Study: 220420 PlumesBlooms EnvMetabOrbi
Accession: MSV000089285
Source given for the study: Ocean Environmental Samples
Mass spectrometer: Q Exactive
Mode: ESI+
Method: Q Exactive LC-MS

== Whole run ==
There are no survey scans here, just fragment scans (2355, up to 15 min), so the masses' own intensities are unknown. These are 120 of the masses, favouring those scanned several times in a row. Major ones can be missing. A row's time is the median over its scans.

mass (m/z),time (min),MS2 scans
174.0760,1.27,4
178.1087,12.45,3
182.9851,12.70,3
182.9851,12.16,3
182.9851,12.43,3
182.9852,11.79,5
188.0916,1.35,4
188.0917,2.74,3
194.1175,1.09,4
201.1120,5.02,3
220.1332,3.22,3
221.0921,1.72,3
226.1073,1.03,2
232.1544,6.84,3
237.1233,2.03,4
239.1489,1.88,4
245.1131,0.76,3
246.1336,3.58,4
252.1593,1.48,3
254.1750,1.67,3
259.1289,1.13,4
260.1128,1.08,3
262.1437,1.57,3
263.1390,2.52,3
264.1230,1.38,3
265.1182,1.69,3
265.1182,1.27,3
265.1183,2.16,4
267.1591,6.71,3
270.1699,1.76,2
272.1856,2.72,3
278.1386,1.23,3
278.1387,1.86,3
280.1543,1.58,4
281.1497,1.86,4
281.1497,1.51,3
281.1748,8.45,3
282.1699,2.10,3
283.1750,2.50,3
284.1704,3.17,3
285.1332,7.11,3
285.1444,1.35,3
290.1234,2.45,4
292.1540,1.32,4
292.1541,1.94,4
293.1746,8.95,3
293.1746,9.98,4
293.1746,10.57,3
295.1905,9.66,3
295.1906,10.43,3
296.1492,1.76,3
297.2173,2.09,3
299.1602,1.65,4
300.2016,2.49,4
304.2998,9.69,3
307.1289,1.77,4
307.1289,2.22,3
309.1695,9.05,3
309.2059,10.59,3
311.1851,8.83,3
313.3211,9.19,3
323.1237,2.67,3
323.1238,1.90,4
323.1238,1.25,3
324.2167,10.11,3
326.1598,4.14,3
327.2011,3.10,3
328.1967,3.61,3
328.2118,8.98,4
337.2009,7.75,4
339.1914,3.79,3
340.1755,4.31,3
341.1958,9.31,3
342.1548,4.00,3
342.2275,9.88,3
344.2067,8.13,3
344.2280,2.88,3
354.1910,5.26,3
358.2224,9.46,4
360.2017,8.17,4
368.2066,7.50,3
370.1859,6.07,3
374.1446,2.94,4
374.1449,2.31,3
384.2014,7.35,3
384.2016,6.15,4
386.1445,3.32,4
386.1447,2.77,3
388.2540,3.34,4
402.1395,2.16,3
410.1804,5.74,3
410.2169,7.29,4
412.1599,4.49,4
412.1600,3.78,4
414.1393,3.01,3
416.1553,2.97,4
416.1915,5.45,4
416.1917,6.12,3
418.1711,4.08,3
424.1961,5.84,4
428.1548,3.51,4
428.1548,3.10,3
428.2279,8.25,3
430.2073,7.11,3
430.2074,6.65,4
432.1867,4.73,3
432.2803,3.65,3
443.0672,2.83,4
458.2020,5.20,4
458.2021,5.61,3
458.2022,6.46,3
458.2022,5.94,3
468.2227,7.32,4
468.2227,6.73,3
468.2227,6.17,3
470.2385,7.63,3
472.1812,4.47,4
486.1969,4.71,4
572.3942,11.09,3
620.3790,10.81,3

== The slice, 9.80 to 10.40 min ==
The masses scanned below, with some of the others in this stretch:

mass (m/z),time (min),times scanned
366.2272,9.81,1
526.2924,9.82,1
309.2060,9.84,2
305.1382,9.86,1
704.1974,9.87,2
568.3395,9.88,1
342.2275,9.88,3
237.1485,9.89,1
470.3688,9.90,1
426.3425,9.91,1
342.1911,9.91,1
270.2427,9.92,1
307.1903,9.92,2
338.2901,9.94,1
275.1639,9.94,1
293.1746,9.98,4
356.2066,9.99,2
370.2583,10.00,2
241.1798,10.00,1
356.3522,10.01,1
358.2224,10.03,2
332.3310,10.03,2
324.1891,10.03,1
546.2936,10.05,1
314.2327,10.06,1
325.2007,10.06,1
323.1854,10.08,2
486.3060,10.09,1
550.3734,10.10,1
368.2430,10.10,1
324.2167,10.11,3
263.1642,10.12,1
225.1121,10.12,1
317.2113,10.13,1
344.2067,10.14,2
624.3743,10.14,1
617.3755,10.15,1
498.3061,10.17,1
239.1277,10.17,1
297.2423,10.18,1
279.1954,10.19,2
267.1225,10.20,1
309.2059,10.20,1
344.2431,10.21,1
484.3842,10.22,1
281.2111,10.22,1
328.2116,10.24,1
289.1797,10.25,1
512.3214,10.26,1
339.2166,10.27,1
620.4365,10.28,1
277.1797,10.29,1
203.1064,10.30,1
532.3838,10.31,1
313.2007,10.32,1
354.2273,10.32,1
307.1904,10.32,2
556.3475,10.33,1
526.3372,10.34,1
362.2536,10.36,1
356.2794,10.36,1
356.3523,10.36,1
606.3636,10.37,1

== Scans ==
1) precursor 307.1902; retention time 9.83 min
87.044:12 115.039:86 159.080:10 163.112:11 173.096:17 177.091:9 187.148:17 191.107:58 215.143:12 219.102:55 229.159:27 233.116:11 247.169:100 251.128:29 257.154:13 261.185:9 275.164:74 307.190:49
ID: Ion formula C18H27O4+; adduct and structure open. Estimated probability 1.00.
Annotated peaks: 87.044: C4H7O2+; 115.039: C5H7O3+; 159.080: C11H11O+; 163.112: C11H15O+; 173.096: C12H13O+; 177.091: C11H13O2+; 187.148: C14H19+; 191.107: C12H15O2+; 215.143: C15H19O+; 219.102: C13H15O3+; 229.159: C16H21O+; 247.169: C16H23O2+; 251.128: C14H19O4+; 257.154: C17H21O2+; 261.185: C17H25O2+; 275.164: C17H23O3+; 307.190: C18H27O4+ precursor

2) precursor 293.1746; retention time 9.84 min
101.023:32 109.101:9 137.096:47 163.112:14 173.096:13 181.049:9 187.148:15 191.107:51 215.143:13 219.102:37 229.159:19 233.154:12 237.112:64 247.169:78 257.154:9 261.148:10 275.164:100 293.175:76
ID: Ion formula C17H25O4+; adduct and structure open. Estimated probability 1.00.
Annotated peaks: 101.023: C4H5O3+; 109.101: C8H13+; 137.096: C9H13O+; 163.112: C11H15O+; 173.096: C12H13O+; 181.049: C9H9O4+; 187.148: C14H19+; 191.107: C12H15O2+; 215.143: C15H19O+; 219.102: C13H15O3+; 229.159: C16H21O+; 233.154: C15H21O2+; 237.112: C13H17O4+; 247.169: C16H23O2+; 257.154: C17H21O2+; 261.148: C16H21O3+; 275.164: C17H23O3+; 293.175: C17H25O4+ precursor

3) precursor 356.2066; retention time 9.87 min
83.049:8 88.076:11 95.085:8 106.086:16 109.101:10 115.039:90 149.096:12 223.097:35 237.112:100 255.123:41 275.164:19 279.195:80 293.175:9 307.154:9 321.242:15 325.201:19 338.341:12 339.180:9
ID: Ion formula C18H30NO6+; adduct and structure open. Estimated probability 0.97.
Annotated peaks: 83.049: C5H7O+; 95.085: C7H11+; 109.101: C8H13+; 115.039: C5H7O3+; 149.096: C10H13O+; 223.097: C12H15O4+; 237.112: C13H17O4+; 255.123: C13H19O5+; 275.164: C17H23O3+; 279.195: C17H27O3+; 293.175: C17H25O4+; 307.154: C17H23O5+; 339.180: C18H27O6+

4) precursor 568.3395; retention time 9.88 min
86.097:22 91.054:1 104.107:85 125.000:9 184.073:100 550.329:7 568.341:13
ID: Level 3: LPC 22:6 | C30H50NO7P | [M+H]+. The chain is known only by its carbons and double bonds.
Annotated peaks: 86.097: C5H12N+; 104.107: C5H14NO+; 125.000: C2H6O4P+; 184.073: C5H15NO4P+; 550.329: C30H49NO6P+; 568.341: C30H51NO7P+ precursor

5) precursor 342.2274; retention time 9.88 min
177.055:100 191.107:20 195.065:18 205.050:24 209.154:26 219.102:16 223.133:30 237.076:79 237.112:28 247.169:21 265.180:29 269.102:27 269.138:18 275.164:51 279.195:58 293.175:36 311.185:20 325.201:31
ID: Tentative composition C18H32NO5+. Estimated probability 0.89.
Annotated peaks: 177.055: C10H9O3+; 209.154: C13H21O2+; 223.133: C13H19O3+; 247.169: C16H23O2+; 265.180: C16H25O3+; 269.138: C14H21O5+; 275.164: C17H23O3+; 279.195: C17H27O3+; 293.175: C17H25O4+; 311.185: C17H27O5+; 325.201: C18H29O5+

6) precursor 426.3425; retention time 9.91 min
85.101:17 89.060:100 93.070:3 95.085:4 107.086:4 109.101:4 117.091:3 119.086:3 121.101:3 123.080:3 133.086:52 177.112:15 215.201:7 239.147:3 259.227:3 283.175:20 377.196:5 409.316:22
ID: Likely formula C21H44O7 ([M+NH4]+, ion C21H48NO7+). Estimated probability 0.98. Class: Organooxygen compounds.
Candidates for C21H44O7 [M+NH4]+, with the chance of each: CCCCCCCCCOCCOCCOCCOCCOCCOCCO: 0.27; none of these: 0.73
Annotated peaks: 85.101: C6H13+; 89.060: C4H9O2+; 107.086: C8H11+; 133.086: C6H13O3+; 177.112: C8H17O4+; 215.201: C13H27O2+; 283.175: C12H27O7+; 409.316: C21H45O7+

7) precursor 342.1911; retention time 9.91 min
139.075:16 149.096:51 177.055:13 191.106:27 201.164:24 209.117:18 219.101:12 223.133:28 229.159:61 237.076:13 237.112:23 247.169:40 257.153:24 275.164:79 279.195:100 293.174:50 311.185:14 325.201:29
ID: Tentative composition C17H28NO6+.

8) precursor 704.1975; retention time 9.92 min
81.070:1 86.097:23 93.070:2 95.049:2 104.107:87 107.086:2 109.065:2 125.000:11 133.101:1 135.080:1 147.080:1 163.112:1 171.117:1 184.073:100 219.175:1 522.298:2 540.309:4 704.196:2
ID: By mass alone: 104.107 C5H14NO+, 86.097 C5H12N+. Possible markers: 104.107 (choline).

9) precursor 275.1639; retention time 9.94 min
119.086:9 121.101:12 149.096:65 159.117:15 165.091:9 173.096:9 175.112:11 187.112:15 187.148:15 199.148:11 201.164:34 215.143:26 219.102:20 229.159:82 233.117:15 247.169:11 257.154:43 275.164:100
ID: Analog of Terrecyclic Acid (C=C1C(=O)CC2C3CCC(C(=O)O)C12CC3(C)C); mass difference +26.0157, +C2H2. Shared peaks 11, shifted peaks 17. Formula C17H22O3, [M+H]+. Treat the relationship as a lead only.
Annotated peaks: 119.086: C9H11+; 121.101: C9H13+; 149.096: C10H13O+; 159.117: C12H15+; 165.091: C10H13O2+; 173.096: C12H13O+; 175.112: C12H15O+; 187.112: C13H15O+; 187.148: C14H19+; 201.164: C15H21+; 215.143: C15H19O+; 219.102: C13H15O3+; 229.159: C16H21O+; 247.169: C16H23O2+; 257.154: C17H21O2+; 275.164: C17H23O3+ precursor

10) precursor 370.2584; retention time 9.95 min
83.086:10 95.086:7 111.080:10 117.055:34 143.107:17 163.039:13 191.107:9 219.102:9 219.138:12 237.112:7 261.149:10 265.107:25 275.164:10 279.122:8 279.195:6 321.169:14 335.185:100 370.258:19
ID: Tentative composition C20H36NO5+. Some main peaks are unassigned, so the spectrum may be mixed.

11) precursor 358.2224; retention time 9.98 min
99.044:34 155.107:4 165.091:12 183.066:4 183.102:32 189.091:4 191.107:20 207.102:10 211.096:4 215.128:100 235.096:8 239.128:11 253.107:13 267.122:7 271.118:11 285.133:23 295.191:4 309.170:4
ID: Tentative composition C18H32NO6+. Estimated probability 0.52.
Annotated peaks: 99.044: C5H7O2+; 165.091: C10H13O2+; 183.102: C10H15O3+; 191.107: C12H15O2+; 211.096: C11H15O4+; 215.128: C11H19O4+; 239.128: C13H19O4+; 271.118: C13H19O6+; 285.133: C14H21O6+; 309.170: C17H25O5+

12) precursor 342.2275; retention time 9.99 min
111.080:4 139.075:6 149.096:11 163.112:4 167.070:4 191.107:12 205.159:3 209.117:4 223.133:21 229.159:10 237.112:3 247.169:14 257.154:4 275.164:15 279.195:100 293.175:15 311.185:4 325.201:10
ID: Ion formula C18H32NO5+; adduct and structure open. Estimated probability 1.00.
Annotated peaks: 111.080: C7H11O+; 139.075: C8H11O2+; 149.096: C10H13O+; 167.070: C9H11O3+; 223.133: C13H19O3+; 229.159: C16H21O+; 247.169: C16H23O2+; 275.164: C17H23O3+; 279.195: C17H27O3+; 293.175: C17H25O4+; 325.201: C18H29O5+

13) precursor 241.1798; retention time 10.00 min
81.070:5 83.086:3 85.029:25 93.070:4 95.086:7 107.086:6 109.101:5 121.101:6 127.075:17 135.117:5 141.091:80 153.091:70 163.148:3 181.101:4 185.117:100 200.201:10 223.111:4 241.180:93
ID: Ion formula C14H25O3+; adduct and structure open. Estimated probability 1.00.
Annotated peaks: 81.070: C6H9+; 85.029: C4H5O2+; 95.086: C7H11+; 107.086: C8H11+; 109.101: C8H13+; 121.101: C9H13+; 127.075: C7H11O2+; 135.117: C10H15+; 141.091: C8H13O2+; 153.091: C9H13O2+; 185.117: C10H17O3+; 241.180: C14H25O3+ precursor

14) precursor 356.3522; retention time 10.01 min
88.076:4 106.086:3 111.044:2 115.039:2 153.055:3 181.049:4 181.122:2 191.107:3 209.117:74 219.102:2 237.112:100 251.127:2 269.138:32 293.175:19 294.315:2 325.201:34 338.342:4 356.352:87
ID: Tentative composition C22H46NO2+. This ion alone may not settle the call. Some main peaks are unassigned, so the spectrum may be mixed.

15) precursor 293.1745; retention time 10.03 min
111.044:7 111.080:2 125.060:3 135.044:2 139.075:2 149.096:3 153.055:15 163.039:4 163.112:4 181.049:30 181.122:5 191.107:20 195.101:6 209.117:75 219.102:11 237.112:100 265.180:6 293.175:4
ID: Likely formula C17H24O4 ([M+H]+, ion C17H25O4+). Estimated probability 0.84.
Annotated peaks: 111.044: C6H7O2+; 153.055: C8H9O3+; 163.039: C9H7O3+; 181.049: C9H9O4+; 181.122: C11H17O2+; 191.107: C12H15O2+; 195.101: C11H15O3+; 209.117: C12H17O3+; 219.102: C13H15O3+; 237.112: C13H17O4+; 265.180: C16H25O3+; 293.175: C17H25O4+ precursor

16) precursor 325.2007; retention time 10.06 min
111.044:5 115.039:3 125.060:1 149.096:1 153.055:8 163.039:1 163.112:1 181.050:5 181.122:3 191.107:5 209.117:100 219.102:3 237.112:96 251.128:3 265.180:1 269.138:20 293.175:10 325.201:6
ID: Likely formula C18H28O5 ([M+H]+, ion C18H29O5+). Estimated probability 0.84.
Annotated peaks: 111.044: C6H7O2+; 153.055: C8H9O3+; 181.050: C9H9O4+; 191.107: C12H15O2+; 209.117: C12H17O3+; 237.112: C13H17O4+; 269.138: C14H21O5+; 293.175: C17H25O4+; 325.201: C18H29O5+ precursor

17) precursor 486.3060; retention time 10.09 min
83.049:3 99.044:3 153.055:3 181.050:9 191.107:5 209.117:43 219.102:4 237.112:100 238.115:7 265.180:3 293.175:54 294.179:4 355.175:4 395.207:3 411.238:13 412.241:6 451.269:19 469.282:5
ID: Likely formula C25H40O8 ([M+NH4]+, ion C25H44NO8+). Estimated probability 0.97.
Annotated peaks: 181.050: C9H9O4+; 191.107: C12H15O2+; 209.117: C12H17O3+; 219.102: C13H15O3+; 237.112: C13H17O4+; 293.175: C17H25O4+; 355.175: C18H27O7+; 411.238: C22H35O7+; 451.269: C25H39O7+

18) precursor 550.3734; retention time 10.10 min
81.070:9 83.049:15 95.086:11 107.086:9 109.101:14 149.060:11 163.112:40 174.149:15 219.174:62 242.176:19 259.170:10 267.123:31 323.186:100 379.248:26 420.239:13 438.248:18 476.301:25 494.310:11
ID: Ion formula C31H52NO7+; adduct and structure open. Estimated probability 0.95.
Annotated peaks: 81.070: C6H9+; 83.049: C5H7O+; 95.086: C7H11+; 107.086: C8H11+; 109.101: C8H13+; 149.060: C9H9O2+; 163.112: C11H15O+; 174.149: C9H20NO2+; 219.174: C15H23O+; 242.176: C13H24NO3+; 259.170: C17H23O2+; 267.123: C14H19O5+; 323.186: C18H27O5+; 379.248: C22H35O5+; 420.239: C23H34NO6+; 438.248: C23H36NO7+; 476.301: C27H42NO6+; 494.310: C27H44NO7+

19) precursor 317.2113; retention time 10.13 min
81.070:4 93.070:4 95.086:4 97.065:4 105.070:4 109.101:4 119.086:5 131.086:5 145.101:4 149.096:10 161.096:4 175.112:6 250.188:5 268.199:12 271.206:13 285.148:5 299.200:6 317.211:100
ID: Ion formula C20H29O3+; adduct and structure open. Estimated probability 1.00.
Annotated peaks: 81.070: C6H9+; 93.070: C7H9+; 95.086: C7H11+; 97.065: C6H9O+; 105.070: C8H9+; 109.101: C8H13+; 119.086: C9H11+; 131.086: C10H11+; 145.101: C11H13+; 149.096: C10H13O+; 161.096: C11H13O+; 175.112: C12H15O+; 271.206: C19H27O+; 299.200: C20H27O2+; 317.211: C20H29O3+ precursor

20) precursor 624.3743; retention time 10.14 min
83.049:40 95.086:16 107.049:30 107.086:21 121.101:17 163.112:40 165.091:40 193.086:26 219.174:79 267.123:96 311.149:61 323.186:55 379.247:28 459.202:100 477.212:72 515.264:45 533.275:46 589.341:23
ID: Likely formula C33H50O10 ([M+NH4]+, ion C33H54NO10+). Estimated probability 0.91.
Annotated peaks: 83.049: C5H7O+; 95.086: C7H11+; 107.049: C7H7O+; 107.086: C8H11+; 121.101: C9H13+; 163.112: C11H15O+; 165.091: C10H13O2+; 193.086: C11H13O3+; 219.174: C15H23O+; 267.123: C14H19O5+; 311.149: C16H23O6+; 323.186: C18H27O5+; 379.247: C22H35O5+

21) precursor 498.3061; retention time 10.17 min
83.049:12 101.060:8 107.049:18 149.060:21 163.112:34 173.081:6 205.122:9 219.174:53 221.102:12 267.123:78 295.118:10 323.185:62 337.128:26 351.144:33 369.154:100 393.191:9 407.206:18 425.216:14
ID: Tentative composition C26H44NO8+. Estimated probability 0.54.
Annotated peaks: 83.049: C5H7O+; 101.060: C5H9O2+; 107.049: C7H7O+; 149.060: C9H9O2+; 163.112: C11H15O+; 173.081: C8H13O4+; 205.122: C13H17O2+; 219.174: C15H23O+; 221.102: C9H17O6+; 267.123: C14H19O5+; 295.118: C15H19O6+; 323.185: C18H27O5+; 369.154: C18H25O8+

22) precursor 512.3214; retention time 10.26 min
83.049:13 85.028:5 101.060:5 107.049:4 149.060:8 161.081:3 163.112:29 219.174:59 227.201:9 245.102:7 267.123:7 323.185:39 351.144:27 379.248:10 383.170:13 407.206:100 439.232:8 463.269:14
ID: By mass alone: 163.112 C11H15O+, 85.028 C4H5O2+, 83.049 C5H7O+.

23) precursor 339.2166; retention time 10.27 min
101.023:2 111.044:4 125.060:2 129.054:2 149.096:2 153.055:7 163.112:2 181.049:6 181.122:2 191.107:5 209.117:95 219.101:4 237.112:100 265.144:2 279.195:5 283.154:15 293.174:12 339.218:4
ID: Ion formula C19H31O5+; adduct and structure open. Estimated probability 0.98. Class: Carboxylic acids and derivatives.
Annotated peaks: 153.055: C8H9O3+; 181.049: C9H9O4+; 191.107: C12H15O2+; 209.117: C12H17O3+; 237.112: C13H17O4+; 279.195: C17H27O3+; 283.154: C15H23O5+; 293.174: C17H25O4+; 339.218: C19H31O5+ precursor

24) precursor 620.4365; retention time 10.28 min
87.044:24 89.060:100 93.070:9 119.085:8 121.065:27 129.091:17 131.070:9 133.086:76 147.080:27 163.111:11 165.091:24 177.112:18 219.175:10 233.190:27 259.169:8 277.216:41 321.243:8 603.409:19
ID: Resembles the [M+NH4]+ spectrum of Nonoxynol-9 (CCCCCCCCCc1ccc(OCCOCCOCCOCCOCCOCCOCCOCCOCCO)cc1, m/z 634.4525); the precursor differs by -CH2. (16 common, 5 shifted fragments) That gives C32H58O10 ([M+NH4]+). The link is tentative.
Annotated peaks: 87.044: C4H7O2+; 89.060: C4H9O2+; 93.070: C7H9+; 119.085: C9H11+; 121.065: C8H9O+; 131.070: C6H11O3+; 133.086: C6H13O3+; 147.080: C10H11O+; 163.111: C11H15O+; 165.091: C10H13O2+; 177.112: C8H17O4+; 233.190: C16H25O+; 277.216: C18H29O2+; 321.243: C20H33O3+; 603.409: C32H59O10+

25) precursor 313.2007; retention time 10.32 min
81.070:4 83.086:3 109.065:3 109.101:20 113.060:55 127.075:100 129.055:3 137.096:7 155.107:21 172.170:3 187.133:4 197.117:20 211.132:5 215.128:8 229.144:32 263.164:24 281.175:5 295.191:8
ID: Ion formula C17H29O5+; adduct and structure open. Estimated probability 0.91.
Annotated peaks: 109.101: C8H13+; 113.060: C6H9O2+; 127.075: C7H11O2+; 137.096: C9H13O+; 155.107: C9H15O2+; 197.117: C11H17O3+; 211.132: C12H19O3+; 215.128: C11H19O4+; 229.144: C12H21O4+; 263.164: C16H23O3+; 281.175: C16H25O4+; 295.191: C17H27O4+

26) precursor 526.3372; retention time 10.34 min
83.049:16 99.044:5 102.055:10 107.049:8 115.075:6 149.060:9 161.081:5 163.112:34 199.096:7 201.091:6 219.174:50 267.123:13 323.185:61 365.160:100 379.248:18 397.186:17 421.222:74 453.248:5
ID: By mass alone: 163.112 C11H15O+, 115.075 C6H11O2+, 107.049 C7H7O+, 102.055 C4H8NO2+, 99.044 C5H7O2+, 83.049 C5H7O+.

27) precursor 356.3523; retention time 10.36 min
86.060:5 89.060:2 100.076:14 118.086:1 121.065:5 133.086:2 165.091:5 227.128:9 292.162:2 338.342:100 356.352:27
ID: Likely formula C22H45NO2 ([M+H]+, ion C22H46NO2+). Estimated probability 0.98.
Annotated peaks: 86.060: C4H8NO+; 100.076: C5H10NO+; 338.342: C22H44NO+; 356.352: C22H46NO2+ precursor

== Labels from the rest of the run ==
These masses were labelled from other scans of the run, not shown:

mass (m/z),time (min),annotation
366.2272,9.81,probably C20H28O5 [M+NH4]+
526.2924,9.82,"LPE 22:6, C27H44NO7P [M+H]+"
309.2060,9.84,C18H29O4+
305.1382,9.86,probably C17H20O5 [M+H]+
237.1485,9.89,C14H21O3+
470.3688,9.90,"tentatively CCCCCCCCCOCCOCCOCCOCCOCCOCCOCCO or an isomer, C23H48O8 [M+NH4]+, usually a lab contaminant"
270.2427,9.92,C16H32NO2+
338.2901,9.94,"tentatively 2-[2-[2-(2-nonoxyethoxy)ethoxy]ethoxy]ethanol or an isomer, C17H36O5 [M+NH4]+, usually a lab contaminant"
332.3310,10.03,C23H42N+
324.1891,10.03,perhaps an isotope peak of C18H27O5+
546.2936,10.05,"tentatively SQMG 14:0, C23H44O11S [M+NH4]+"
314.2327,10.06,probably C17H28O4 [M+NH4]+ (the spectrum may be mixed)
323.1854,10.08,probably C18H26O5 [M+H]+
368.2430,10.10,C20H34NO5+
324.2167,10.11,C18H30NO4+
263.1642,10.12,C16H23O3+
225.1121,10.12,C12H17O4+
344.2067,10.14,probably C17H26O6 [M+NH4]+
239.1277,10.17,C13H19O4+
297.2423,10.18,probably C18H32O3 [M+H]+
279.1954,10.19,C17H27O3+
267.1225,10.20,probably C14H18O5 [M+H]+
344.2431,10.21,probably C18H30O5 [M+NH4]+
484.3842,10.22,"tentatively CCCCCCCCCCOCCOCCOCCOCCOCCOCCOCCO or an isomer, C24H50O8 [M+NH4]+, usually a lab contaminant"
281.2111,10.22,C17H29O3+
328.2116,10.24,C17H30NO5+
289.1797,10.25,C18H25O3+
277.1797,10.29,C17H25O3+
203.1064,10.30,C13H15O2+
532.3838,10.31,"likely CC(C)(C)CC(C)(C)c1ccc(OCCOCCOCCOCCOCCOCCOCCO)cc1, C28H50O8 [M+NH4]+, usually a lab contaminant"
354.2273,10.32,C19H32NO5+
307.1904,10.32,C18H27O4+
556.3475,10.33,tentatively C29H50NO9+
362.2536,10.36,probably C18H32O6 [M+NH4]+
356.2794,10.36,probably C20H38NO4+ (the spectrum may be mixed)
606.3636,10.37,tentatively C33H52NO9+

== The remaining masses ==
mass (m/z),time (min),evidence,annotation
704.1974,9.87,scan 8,no label
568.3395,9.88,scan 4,"LPC 22:6, C30H50NO7P [M+H]+"
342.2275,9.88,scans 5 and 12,tentatively C18H32NO5+
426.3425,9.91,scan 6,probably C21H44O7 [M+NH4]+
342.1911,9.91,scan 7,tentatively C17H28NO6+
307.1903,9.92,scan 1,C18H27O4+
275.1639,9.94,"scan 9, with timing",probably [M+H-H2O]+ of the molecule that gives 293.1746 (C17H24O4)
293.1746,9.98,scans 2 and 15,probably C17H24O4 [M+H]+
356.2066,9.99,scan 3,C18H30NO6+
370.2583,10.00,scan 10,tentatively C20H36NO5+ (the spectrum may be mixed)
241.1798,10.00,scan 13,C14H25O3+
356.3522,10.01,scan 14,tentatively C22H46NO2+ (the spectrum may be mixed)
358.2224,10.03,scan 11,tentatively C18H32NO6+
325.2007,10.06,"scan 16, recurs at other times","probably C18H28O5 [M+H]+ (perhaps background, or a peak's tail)"
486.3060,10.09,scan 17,probably C25H40O8 [M+NH4]+
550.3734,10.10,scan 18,C31H52NO7+
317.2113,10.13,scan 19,C20H29O3+
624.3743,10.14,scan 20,probably C33H50O10 [M+NH4]+
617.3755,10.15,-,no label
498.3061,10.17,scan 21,tentatively C26H44NO8+
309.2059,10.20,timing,probably [M+H-H2O]+ of the molecule that gives 344.2431 (C18H30O5)
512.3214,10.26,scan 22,no label
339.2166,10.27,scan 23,C19H31O5+
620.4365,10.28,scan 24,probably C32H58O10 [M+NH4]+
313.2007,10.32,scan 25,C17H29O5+
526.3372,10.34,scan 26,no label
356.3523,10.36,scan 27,probably C22H45NO2 [M+H]+

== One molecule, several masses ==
- At 9.98 min, 2 masses probably come from one molecule, C17H24O4: 293.1746 [M+H]+ and 275.1639 [M+H-H2O]+.
- At 10.21 min, 2 masses probably come from one molecule, C18H30O5: 344.2431 [M+NH4]+ and 309.2059 [M+H-H2O]+.